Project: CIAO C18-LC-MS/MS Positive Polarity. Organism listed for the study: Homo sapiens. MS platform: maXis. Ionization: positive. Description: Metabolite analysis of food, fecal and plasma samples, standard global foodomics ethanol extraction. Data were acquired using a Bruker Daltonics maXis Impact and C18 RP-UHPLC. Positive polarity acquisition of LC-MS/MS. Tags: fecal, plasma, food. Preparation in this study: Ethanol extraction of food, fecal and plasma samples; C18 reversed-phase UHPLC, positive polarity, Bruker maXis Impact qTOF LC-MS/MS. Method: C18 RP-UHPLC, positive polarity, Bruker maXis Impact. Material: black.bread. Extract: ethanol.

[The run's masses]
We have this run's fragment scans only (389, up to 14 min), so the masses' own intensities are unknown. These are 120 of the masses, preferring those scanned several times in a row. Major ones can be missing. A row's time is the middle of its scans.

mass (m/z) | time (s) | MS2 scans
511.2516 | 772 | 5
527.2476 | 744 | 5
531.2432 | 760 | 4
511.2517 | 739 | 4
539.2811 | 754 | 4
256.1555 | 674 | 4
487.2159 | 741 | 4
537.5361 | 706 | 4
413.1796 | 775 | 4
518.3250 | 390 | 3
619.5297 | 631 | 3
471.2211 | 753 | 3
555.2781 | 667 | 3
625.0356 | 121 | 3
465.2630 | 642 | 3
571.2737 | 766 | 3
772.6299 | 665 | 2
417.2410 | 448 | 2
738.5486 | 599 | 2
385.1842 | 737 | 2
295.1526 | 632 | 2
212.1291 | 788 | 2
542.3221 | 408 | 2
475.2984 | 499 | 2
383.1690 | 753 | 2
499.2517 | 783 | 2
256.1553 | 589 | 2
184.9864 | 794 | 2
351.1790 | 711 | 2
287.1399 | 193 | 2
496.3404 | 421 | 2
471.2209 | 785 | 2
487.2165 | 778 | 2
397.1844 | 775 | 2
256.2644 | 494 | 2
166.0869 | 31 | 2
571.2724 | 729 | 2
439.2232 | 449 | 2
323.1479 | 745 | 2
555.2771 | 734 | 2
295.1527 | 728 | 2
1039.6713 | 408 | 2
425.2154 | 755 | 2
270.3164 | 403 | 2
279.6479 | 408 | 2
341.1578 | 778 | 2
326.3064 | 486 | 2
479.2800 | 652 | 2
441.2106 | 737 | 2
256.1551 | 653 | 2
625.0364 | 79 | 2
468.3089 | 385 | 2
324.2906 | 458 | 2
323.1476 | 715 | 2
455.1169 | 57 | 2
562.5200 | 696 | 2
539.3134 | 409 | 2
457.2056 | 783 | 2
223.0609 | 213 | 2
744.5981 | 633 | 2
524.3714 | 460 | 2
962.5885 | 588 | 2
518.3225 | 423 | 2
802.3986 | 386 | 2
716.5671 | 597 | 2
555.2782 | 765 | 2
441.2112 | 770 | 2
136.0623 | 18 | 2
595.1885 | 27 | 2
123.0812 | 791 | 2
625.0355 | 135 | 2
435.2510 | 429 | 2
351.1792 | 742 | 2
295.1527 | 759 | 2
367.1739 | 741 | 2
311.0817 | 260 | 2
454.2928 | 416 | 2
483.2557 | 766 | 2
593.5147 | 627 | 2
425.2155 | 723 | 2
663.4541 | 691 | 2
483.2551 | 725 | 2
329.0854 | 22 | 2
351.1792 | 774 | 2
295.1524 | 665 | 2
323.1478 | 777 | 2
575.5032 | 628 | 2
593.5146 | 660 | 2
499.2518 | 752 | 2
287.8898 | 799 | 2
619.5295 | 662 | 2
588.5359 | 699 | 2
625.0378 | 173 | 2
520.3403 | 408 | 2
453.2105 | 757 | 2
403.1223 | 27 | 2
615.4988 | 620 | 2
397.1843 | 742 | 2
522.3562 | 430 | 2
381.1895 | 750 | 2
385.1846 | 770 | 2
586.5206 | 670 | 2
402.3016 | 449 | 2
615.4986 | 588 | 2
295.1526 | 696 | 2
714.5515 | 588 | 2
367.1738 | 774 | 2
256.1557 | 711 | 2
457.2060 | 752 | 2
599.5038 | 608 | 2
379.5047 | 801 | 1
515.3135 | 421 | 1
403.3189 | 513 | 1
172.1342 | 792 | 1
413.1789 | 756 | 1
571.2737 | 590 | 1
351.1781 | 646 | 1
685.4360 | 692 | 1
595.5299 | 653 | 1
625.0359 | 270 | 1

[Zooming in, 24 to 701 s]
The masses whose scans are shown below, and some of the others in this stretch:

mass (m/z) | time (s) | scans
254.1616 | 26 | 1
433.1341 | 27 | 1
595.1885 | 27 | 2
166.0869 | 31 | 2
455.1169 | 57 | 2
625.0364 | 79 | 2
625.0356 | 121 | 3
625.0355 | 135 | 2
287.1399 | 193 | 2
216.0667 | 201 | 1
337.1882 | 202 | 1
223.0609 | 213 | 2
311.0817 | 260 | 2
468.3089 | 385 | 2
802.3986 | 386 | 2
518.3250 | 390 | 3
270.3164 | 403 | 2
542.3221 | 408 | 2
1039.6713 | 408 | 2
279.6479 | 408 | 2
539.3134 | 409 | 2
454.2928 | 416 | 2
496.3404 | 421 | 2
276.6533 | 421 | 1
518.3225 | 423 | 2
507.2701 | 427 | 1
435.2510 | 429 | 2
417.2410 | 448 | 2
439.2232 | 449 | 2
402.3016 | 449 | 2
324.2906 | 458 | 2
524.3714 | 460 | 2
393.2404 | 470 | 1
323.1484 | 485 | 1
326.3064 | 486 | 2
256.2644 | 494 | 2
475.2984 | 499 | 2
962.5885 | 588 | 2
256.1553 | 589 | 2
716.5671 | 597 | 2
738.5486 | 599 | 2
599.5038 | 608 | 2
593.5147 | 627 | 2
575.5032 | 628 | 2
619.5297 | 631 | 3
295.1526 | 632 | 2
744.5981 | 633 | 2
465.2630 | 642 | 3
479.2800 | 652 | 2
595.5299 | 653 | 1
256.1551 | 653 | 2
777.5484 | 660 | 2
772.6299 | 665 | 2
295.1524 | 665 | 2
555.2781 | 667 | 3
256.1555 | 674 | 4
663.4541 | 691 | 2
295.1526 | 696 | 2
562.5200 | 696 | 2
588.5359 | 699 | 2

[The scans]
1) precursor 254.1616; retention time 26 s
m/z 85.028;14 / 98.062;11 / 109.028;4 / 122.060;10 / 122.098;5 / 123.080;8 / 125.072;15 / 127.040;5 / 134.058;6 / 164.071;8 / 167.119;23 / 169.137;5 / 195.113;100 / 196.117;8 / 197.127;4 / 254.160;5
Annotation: Tentatively Verpacamide A, NC(N)=NCCCC1NC(=O)C2CCCN2C1=O or a related isomer (C11H19N5O2, [M+H]+).
Peak formulas, by exact mass:
- m/z 85.028 C4H5O2+
- m/z 98.062 C5H8NO+
- m/z 109.028 C6H5O2+
- m/z 122.060 C7H8NO+
- m/z 122.098 C8H12N+
- m/z 125.072 C6H9N2O+
- m/z 164.071 C9H10NO2+
- m/z 167.119 C9H15N2O+
- m/z 254.160 C11H20N5O2+ precursor

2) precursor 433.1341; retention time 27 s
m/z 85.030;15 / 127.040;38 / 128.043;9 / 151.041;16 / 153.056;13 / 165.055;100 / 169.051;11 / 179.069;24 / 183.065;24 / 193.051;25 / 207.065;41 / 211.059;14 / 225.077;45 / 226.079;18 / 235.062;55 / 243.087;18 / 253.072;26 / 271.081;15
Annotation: Tentative composition C18H25O12+.
Peak formulas, by exact mass:
- m/z 127.040 C6H7O3+
- m/z 153.056 C8H9O3+
- m/z 165.055 C9H9O3+
- m/z 169.051 C8H9O4+
- m/z 183.065 C9H11O4+
- m/z 193.051 C10H9O4+
- m/z 207.065 C11H11O4+
- m/z 211.059 C10H11O5+
- m/z 225.077 C11H13O5+
- m/z 235.062 C12H11O5+
- m/z 243.087 C11H15O6+
- m/z 253.072 C12H13O6+
- m/z 271.081 C12H15O7+

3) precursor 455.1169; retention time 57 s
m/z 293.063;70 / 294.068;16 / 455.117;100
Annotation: C18H24NaO12+; most likely C18H24O12 as [M+Na]+. No structure assigned.
Possible structures for C18H24O12 [M+Na]+ (probability):
- Griselinoside, COC(=O)C1=COC(OC2OC(CO)C(O)C(O)C2O)C2C(C(=O)OC)CC(=O)C12 0.29
- Asperulosidic acid, CC(=O)OCC1=CC(O)C2C(C(=O)O)=COC(OC3OC(CO)C(O)C(O)C3O)C12 0.10
- something else 0.61
Peak formulas, by exact mass:
- m/z 293.063 C12H14NaO7+
- m/z 455.117 C18H24NaO12+ precursor

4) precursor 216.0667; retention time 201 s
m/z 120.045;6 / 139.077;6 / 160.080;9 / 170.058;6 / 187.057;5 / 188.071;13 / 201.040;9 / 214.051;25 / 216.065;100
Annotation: Tentative composition C12H10NO3+.

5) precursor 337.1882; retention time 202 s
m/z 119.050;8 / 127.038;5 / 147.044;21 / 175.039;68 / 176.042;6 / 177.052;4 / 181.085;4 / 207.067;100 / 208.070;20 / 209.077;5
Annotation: [M+H]+ of C16H24N4O4; best candidate, uncertain: Sinapoylagmatine, COc1cc(C=CC(=O)NCCCCN=C(N)N)cc(OC)c1O. Class: Cinnamic acids and derivatives.
Possible structures for C16H24N4O4 [M+H]+ (probability):
- Sinapoylagmatine, COc1cc(C=CC(=O)NCCCCN=C(N)N)cc(OC)c1O 0.65
- something else 0.35
Peak formulas, by exact mass:
- m/z 119.050 C8H7O+
- m/z 147.044 C9H7O2+
- m/z 175.039 C10H7O3+
- m/z 207.067 C11H11O4+

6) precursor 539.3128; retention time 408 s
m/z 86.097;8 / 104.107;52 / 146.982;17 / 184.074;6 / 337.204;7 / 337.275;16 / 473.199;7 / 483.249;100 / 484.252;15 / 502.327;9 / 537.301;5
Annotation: Losses from the precursor: C4H8 to 483.249. Small ions: 104.107 C5H14NO+, 86.097 C5H12N+. Often a marker: 104.107 (choline); isomers are possible. Formula: undetermined. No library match.

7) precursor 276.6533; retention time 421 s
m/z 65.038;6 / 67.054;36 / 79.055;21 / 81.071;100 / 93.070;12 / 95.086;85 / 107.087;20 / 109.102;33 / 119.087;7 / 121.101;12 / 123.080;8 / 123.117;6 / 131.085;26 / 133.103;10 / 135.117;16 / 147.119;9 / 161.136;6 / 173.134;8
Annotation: Small ions: 67.054 C5H7+. Formula: undetermined. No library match.

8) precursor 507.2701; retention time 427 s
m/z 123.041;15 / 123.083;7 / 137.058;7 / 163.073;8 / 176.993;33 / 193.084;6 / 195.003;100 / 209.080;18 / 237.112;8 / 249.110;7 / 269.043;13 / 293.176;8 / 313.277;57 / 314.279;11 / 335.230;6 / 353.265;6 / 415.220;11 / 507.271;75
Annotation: Tentatively the lipid LPG 16:0 (C22H45O9P, [M+Na]+).
Peak formulas, by exact mass:
- m/z 176.993 C3H7NaO5P+
- m/z 195.003 C3H9NaO6P+
- m/z 313.277 C19H37O3+
- m/z 353.265 C19H38NaO4+
- m/z 507.271 C22H45NaO9P+ precursor

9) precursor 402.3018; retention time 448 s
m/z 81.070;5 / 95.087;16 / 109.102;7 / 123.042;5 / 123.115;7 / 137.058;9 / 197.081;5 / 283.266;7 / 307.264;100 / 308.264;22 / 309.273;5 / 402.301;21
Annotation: Tentative composition C25H40NO3+.
Peak formulas, by exact mass:
- m/z 81.070 C6H9+
- m/z 95.087 C7H11+
- m/z 109.102 C8H13+
- m/z 283.266 C18H35O2+
- m/z 307.264 C20H35O2+
- m/z 402.301 C25H40NO3+ precursor

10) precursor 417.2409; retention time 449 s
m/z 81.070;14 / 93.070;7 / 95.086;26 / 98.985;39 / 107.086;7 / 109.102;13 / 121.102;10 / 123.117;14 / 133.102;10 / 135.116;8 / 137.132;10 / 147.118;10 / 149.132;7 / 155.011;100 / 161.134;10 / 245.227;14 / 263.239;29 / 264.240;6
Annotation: Tentative composition C21H38O6P+.
Possible structures for C21H37O6P [M+H]+ (probability):
- CPA(18:2(9Z,12Z)/0:0), CCCCCC=CCC=CCCCCCCCC(=O)OCC1COP(=O)(O)O1 0.43
- something else 0.57
Peak formulas, by exact mass:
- m/z 81.070 C6H9+
- m/z 93.070 C7H9+
- m/z 95.086 C7H11+
- m/z 98.985 H4O4P+
- m/z 107.086 C8H11+
- m/z 109.102 C8H13+
- m/z 121.102 C9H13+
- m/z 123.117 C9H15+
- m/z 133.102 C10H13+
- m/z 135.116 C10H15+
- m/z 137.132 C10H17+
- m/z 147.118 C11H15+
- m/z 149.132 C11H17+
- m/z 155.011 C3H8O5P+
- m/z 161.134 C12H17+
- m/z 245.227 C18H29+
- m/z 263.239 C18H31O+

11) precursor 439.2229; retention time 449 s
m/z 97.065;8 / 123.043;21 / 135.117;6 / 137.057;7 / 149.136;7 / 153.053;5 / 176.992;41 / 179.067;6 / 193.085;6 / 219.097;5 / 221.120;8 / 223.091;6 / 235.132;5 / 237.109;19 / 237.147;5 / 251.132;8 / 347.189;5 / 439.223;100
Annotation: Small ions: 135.117 C10H15+. Formula: undetermined. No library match.

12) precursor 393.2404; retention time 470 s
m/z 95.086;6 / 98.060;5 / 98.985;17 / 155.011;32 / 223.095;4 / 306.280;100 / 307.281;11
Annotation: Tentative composition C19H38O6P+. Some main peaks are unassigned, so the spectrum may be mixed.

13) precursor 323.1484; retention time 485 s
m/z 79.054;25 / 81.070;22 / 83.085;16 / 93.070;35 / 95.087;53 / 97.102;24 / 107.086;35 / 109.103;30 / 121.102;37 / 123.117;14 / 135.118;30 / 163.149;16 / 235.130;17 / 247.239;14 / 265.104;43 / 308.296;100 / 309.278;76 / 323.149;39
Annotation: Tentative composition C15H24NaO6+. This spectrum alone may not be enough to confirm it.
Peak formulas, by exact mass:
- m/z 79.054 C6H7+
- m/z 81.070 C6H9+
- m/z 83.085 C6H11+
- m/z 93.070 C7H9+
- m/z 95.087 C7H11+
- m/z 97.102 C7H13+
- m/z 107.086 C8H11+
- m/z 109.103 C8H13+
- m/z 121.102 C9H13+
- m/z 123.117 C9H15+
- m/z 135.118 C10H15+
- m/z 163.149 C12H19+
- m/z 235.130 C12H20NaO3+
- m/z 323.149 C15H24NaO6+ precursor

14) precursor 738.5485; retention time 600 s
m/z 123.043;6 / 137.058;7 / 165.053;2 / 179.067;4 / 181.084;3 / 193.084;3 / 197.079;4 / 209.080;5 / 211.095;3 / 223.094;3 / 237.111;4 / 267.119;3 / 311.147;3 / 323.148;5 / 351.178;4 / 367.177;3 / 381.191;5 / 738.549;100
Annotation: Candidate ion formulas, none certain: C40H77NNaO9+ 0.10. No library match.

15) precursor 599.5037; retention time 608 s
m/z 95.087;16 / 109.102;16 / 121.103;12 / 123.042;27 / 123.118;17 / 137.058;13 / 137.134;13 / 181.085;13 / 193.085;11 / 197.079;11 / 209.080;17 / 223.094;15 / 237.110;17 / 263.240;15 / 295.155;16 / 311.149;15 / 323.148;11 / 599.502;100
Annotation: Tentative composition C39H67O4+.

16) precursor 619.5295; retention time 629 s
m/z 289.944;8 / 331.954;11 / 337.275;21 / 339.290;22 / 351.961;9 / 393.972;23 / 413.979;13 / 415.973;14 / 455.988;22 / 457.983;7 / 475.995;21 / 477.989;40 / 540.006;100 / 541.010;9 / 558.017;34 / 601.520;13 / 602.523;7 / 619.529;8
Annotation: Tentative composition C39H71O5+. Some main peaks are unassigned, so the spectrum may be mixed.

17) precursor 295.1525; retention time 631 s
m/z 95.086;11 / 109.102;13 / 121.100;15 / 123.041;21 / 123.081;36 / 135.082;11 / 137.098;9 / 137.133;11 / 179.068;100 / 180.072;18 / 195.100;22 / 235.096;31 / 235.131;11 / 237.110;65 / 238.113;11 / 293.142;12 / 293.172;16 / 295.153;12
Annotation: Tentative composition C14H24NaO5+. This scan alone may not settle the call.
Possible structures for C14H24O5 [M+Na]+ (probability):
- 1,2-bis[(4S)-2,2-dimethyl-1,3-dioxolan-4-yl]but-3-en-2-ol, C=CC(O)(CC1COC(C)(C)O1)C1COC(C)(C)O1 0.10
- something else 0.90
Peak formulas, by exact mass:
- m/z 95.086 C7H11+
- m/z 109.102 C8H13+
- m/z 135.082 C9H11O+
- m/z 137.098 C9H13O+
- m/z 137.133 C10H17+
- m/z 235.096 C11H16NaO4+
- m/z 235.131 C12H20NaO3+
- m/z 295.153 C14H24NaO5+ precursor

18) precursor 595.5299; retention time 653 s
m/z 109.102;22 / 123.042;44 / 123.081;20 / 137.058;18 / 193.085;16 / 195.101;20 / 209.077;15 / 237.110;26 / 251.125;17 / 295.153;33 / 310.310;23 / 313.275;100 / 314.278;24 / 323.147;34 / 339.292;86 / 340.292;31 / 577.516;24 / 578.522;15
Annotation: Tentative composition C37H71O5+.

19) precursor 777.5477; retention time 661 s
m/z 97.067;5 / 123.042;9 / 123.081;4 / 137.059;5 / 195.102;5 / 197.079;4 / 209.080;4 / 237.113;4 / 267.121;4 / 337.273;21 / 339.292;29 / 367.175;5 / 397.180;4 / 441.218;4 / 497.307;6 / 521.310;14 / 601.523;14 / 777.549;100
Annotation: Formula: undetermined. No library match.

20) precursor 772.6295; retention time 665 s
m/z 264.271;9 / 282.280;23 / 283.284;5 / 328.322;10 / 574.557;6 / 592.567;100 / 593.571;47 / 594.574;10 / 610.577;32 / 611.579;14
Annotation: C44H86NO9+; most likely C44H85NO9 as [M+H]+. No structure assigned.
Peak formulas, by exact mass:
- m/z 264.271 C18H34N+
- m/z 282.280 C18H36NO+
- m/z 328.322 C20H42NO2+
- m/z 574.557 C38H72NO2+
- m/z 592.567 C38H74NO3+
- m/z 610.577 C38H76NO4+

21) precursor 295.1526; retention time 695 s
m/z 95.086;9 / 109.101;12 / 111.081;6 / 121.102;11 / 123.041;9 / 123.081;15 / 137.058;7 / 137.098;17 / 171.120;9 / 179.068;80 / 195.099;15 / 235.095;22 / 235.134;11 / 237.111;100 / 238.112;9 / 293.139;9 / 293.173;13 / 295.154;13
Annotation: Tentative composition C14H24NaO5+. This scan alone may not settle the call.
Peak formulas, by exact mass:
- m/z 95.086 C7H11+
- m/z 109.101 C8H13+
- m/z 111.081 C7H11O+
- m/z 121.102 C9H13+
- m/z 137.098 C9H13O+
- m/z 235.095 C11H16NaO4+
- m/z 235.134 C14H19O3+
- m/z 295.154 C14H24NaO5+ precursor

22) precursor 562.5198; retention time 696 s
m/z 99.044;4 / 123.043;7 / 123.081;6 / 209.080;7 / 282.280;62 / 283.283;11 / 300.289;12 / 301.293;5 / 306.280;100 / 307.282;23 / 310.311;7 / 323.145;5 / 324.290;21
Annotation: Tentative composition C36H68NO3+.
Possible structures for C36H67NO3 [M+H]+ (probability):
- CCCCCC=CCC=CCCCCCCCC(=O)NCCOC(=O)CCCCCCCCCCCCCCC (in silico) 0.15
- 2-(hexadecanoylamino)ethyl (9Z,12Z)-octadeca-9,12-dienoate, CCCCCC=CCC=CCCCCCCCC(=O)OCCNC(=O)CCCCCCCCCCCCCCC 0.03
- something else 0.82
Peak formulas, by exact mass:
- m/z 99.044 C5H7O2+
- m/z 282.280 C18H36NO+
- m/z 300.289 C18H38NO2+
- m/z 306.280 C20H36NO+
- m/z 310.311 C20H40NO+
- m/z 324.290 C20H38NO2+

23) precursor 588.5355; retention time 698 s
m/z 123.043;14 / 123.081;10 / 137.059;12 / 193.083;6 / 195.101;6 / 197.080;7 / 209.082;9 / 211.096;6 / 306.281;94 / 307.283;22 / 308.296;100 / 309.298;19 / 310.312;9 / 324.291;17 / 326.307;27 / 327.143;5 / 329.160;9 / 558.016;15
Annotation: C38H70NO3+; most likely C38H69NO3 as [M+H]+. No structure assigned.
Possible structures for C38H69NO3 [M+H]+ (probability):
- CCCCCC=CCC=CCCCCCCCC(=O)NCCOC(=O)CCCCCCCC=CCCCCCCCC (in silico) 0.14
- something else 0.86
Peak formulas, by exact mass:
- m/z 306.281 C20H36NO+
- m/z 308.296 C20H38NO+
- m/z 310.312 C20H40NO+
- m/z 324.291 C20H38NO2+
- m/z 326.307 C20H40NO2+

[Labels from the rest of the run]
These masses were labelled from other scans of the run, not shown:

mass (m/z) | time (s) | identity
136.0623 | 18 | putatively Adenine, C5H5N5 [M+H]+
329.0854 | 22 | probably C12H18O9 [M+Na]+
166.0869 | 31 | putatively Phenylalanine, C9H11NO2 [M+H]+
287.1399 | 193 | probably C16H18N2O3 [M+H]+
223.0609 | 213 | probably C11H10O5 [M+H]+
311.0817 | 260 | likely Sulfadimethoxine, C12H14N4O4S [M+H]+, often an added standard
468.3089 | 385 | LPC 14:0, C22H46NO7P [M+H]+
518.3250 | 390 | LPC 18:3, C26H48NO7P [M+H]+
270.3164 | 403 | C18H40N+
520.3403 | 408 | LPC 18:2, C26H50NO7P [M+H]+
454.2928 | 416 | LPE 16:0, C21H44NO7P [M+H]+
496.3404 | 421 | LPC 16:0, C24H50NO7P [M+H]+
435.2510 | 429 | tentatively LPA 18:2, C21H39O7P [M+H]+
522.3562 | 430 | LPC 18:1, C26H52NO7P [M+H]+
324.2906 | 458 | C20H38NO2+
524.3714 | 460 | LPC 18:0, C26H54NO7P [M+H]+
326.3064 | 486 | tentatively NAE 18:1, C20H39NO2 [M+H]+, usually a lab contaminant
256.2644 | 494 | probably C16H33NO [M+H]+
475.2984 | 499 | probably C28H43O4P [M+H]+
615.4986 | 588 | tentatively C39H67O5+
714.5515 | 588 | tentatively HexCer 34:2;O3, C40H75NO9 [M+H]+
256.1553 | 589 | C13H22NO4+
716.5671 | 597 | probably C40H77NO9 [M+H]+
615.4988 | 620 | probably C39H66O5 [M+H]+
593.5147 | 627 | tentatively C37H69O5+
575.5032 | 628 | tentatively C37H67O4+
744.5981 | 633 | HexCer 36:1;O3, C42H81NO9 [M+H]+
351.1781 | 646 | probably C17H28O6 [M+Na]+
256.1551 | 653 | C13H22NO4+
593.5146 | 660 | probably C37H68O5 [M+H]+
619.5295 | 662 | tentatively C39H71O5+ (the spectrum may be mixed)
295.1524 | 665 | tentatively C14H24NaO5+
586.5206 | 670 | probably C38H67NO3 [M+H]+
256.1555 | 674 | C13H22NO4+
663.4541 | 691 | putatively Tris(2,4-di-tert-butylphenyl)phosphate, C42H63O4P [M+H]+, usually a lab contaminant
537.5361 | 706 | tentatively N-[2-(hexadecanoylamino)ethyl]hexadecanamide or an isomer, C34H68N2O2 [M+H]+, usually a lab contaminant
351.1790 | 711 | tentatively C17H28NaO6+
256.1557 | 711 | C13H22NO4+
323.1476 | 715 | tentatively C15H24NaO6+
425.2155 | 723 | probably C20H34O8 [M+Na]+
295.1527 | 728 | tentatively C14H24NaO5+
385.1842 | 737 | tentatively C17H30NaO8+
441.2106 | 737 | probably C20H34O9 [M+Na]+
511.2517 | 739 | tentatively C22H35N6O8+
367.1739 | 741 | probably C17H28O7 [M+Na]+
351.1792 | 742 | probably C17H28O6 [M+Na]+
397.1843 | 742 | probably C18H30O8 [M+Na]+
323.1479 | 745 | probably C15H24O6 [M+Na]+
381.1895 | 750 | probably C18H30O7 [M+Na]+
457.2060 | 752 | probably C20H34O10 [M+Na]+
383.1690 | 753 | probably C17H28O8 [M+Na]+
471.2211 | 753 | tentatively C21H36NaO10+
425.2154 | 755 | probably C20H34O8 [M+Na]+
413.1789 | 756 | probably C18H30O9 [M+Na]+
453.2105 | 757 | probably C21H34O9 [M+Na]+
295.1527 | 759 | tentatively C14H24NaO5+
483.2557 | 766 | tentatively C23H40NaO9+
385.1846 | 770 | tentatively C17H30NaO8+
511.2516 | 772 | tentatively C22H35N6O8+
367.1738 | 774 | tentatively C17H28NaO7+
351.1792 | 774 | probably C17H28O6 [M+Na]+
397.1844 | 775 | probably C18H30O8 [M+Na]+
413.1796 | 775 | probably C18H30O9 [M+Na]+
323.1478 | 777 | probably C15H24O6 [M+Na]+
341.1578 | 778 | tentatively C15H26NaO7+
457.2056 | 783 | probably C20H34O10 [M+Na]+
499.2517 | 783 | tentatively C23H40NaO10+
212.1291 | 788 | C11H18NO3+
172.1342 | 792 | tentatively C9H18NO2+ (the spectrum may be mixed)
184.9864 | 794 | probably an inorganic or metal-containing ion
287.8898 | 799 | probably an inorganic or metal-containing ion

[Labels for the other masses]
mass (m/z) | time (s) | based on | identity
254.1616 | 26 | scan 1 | tentatively Verpacamide A or an isomer, C11H19N5O2 [M+H]+
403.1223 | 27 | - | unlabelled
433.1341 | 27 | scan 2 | tentatively C18H25O12+
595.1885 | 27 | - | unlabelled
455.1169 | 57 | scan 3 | probably C18H24O12 [M+Na]+
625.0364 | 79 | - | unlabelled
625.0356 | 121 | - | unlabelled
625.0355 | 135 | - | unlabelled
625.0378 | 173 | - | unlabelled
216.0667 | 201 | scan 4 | tentatively C12H10NO3+
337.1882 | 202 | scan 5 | tentatively Sinapoylagmatine, C16H24N4O4 [M+H]+
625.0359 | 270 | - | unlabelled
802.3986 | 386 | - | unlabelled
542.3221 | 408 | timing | probably [M+Na]+ of the molecule that gives 520.3403 (LPC 18:2)
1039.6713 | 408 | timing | probably [2M+H]+ of the molecule that gives 520.3403 (LPC 18:2)
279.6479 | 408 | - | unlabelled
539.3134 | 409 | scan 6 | unlabelled
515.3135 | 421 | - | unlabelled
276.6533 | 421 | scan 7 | unlabelled
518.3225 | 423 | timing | probably [M+Na]+ of the molecule that gives 496.3404 (LPC 16:0)
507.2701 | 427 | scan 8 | tentatively LPG 16:0, C22H45O9P [M+Na]+
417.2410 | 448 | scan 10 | tentatively C21H38O6P+
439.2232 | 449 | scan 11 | unlabelled
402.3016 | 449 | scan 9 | tentatively C25H40NO3+
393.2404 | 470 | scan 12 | tentatively C19H38O6P+ (the spectrum may be mixed)
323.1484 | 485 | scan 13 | tentatively C15H24NaO6+
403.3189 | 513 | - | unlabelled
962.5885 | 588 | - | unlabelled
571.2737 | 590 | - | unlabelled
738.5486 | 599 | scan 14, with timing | probably [M+Na]+ of the molecule that gives 716.5671 (C40H77NO9)
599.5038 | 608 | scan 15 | tentatively C39H67O4+
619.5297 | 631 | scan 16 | tentatively C39H71O5+ (the spectrum may be mixed)
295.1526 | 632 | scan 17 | tentatively C14H24NaO5+
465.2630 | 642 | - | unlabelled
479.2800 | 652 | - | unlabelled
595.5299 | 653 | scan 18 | tentatively C37H71O5+
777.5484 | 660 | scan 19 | unlabelled
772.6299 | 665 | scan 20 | probably C44H85NO9 [M+H]+
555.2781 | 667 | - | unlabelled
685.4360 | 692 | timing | probably [M+Na]+ of the molecule that gives 663.4541 (putatively Tris(2,4-di-tert-butylphenyl)phosphate), usually a lab contaminant
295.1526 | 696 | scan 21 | tentatively C14H24NaO5+
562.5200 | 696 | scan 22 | tentatively C36H68NO3+
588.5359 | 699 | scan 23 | probably C38H69NO3 [M+H]+
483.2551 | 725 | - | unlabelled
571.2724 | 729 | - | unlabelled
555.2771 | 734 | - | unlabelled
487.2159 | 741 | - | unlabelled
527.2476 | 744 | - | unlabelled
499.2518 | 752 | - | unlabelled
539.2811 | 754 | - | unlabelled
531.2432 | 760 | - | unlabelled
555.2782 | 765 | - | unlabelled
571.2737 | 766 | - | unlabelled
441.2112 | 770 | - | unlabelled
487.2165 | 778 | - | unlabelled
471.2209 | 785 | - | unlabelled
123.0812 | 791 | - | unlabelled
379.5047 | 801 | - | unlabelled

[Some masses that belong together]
- At 408 s, 3 masses probably come from one molecule, LPC 18:2 (C26H50NO7P): 520.3403 [M+H]+, 542.3221 [M+Na]+ and 1039.6713 [2M+H]+.
- At 421 s, 2 masses probably come from one molecule, LPC 16:0 (C24H50NO7P): 496.3404 [M+H]+ and 518.3225 [M+Na]+.
- At 597 s, 2 masses probably come from one molecule, C40H77NO9: 716.5671 [M+H]+ and 738.5486 [M+Na]+.
- At 691 s, 2 masses probably come from one molecule, putatively Tris(2,4-di-tert-butylphenyl)phosphate (C42H63O4P), usually a lab contaminant: 663.4541 [M+H]+ and 685.4360 [M+Na]+.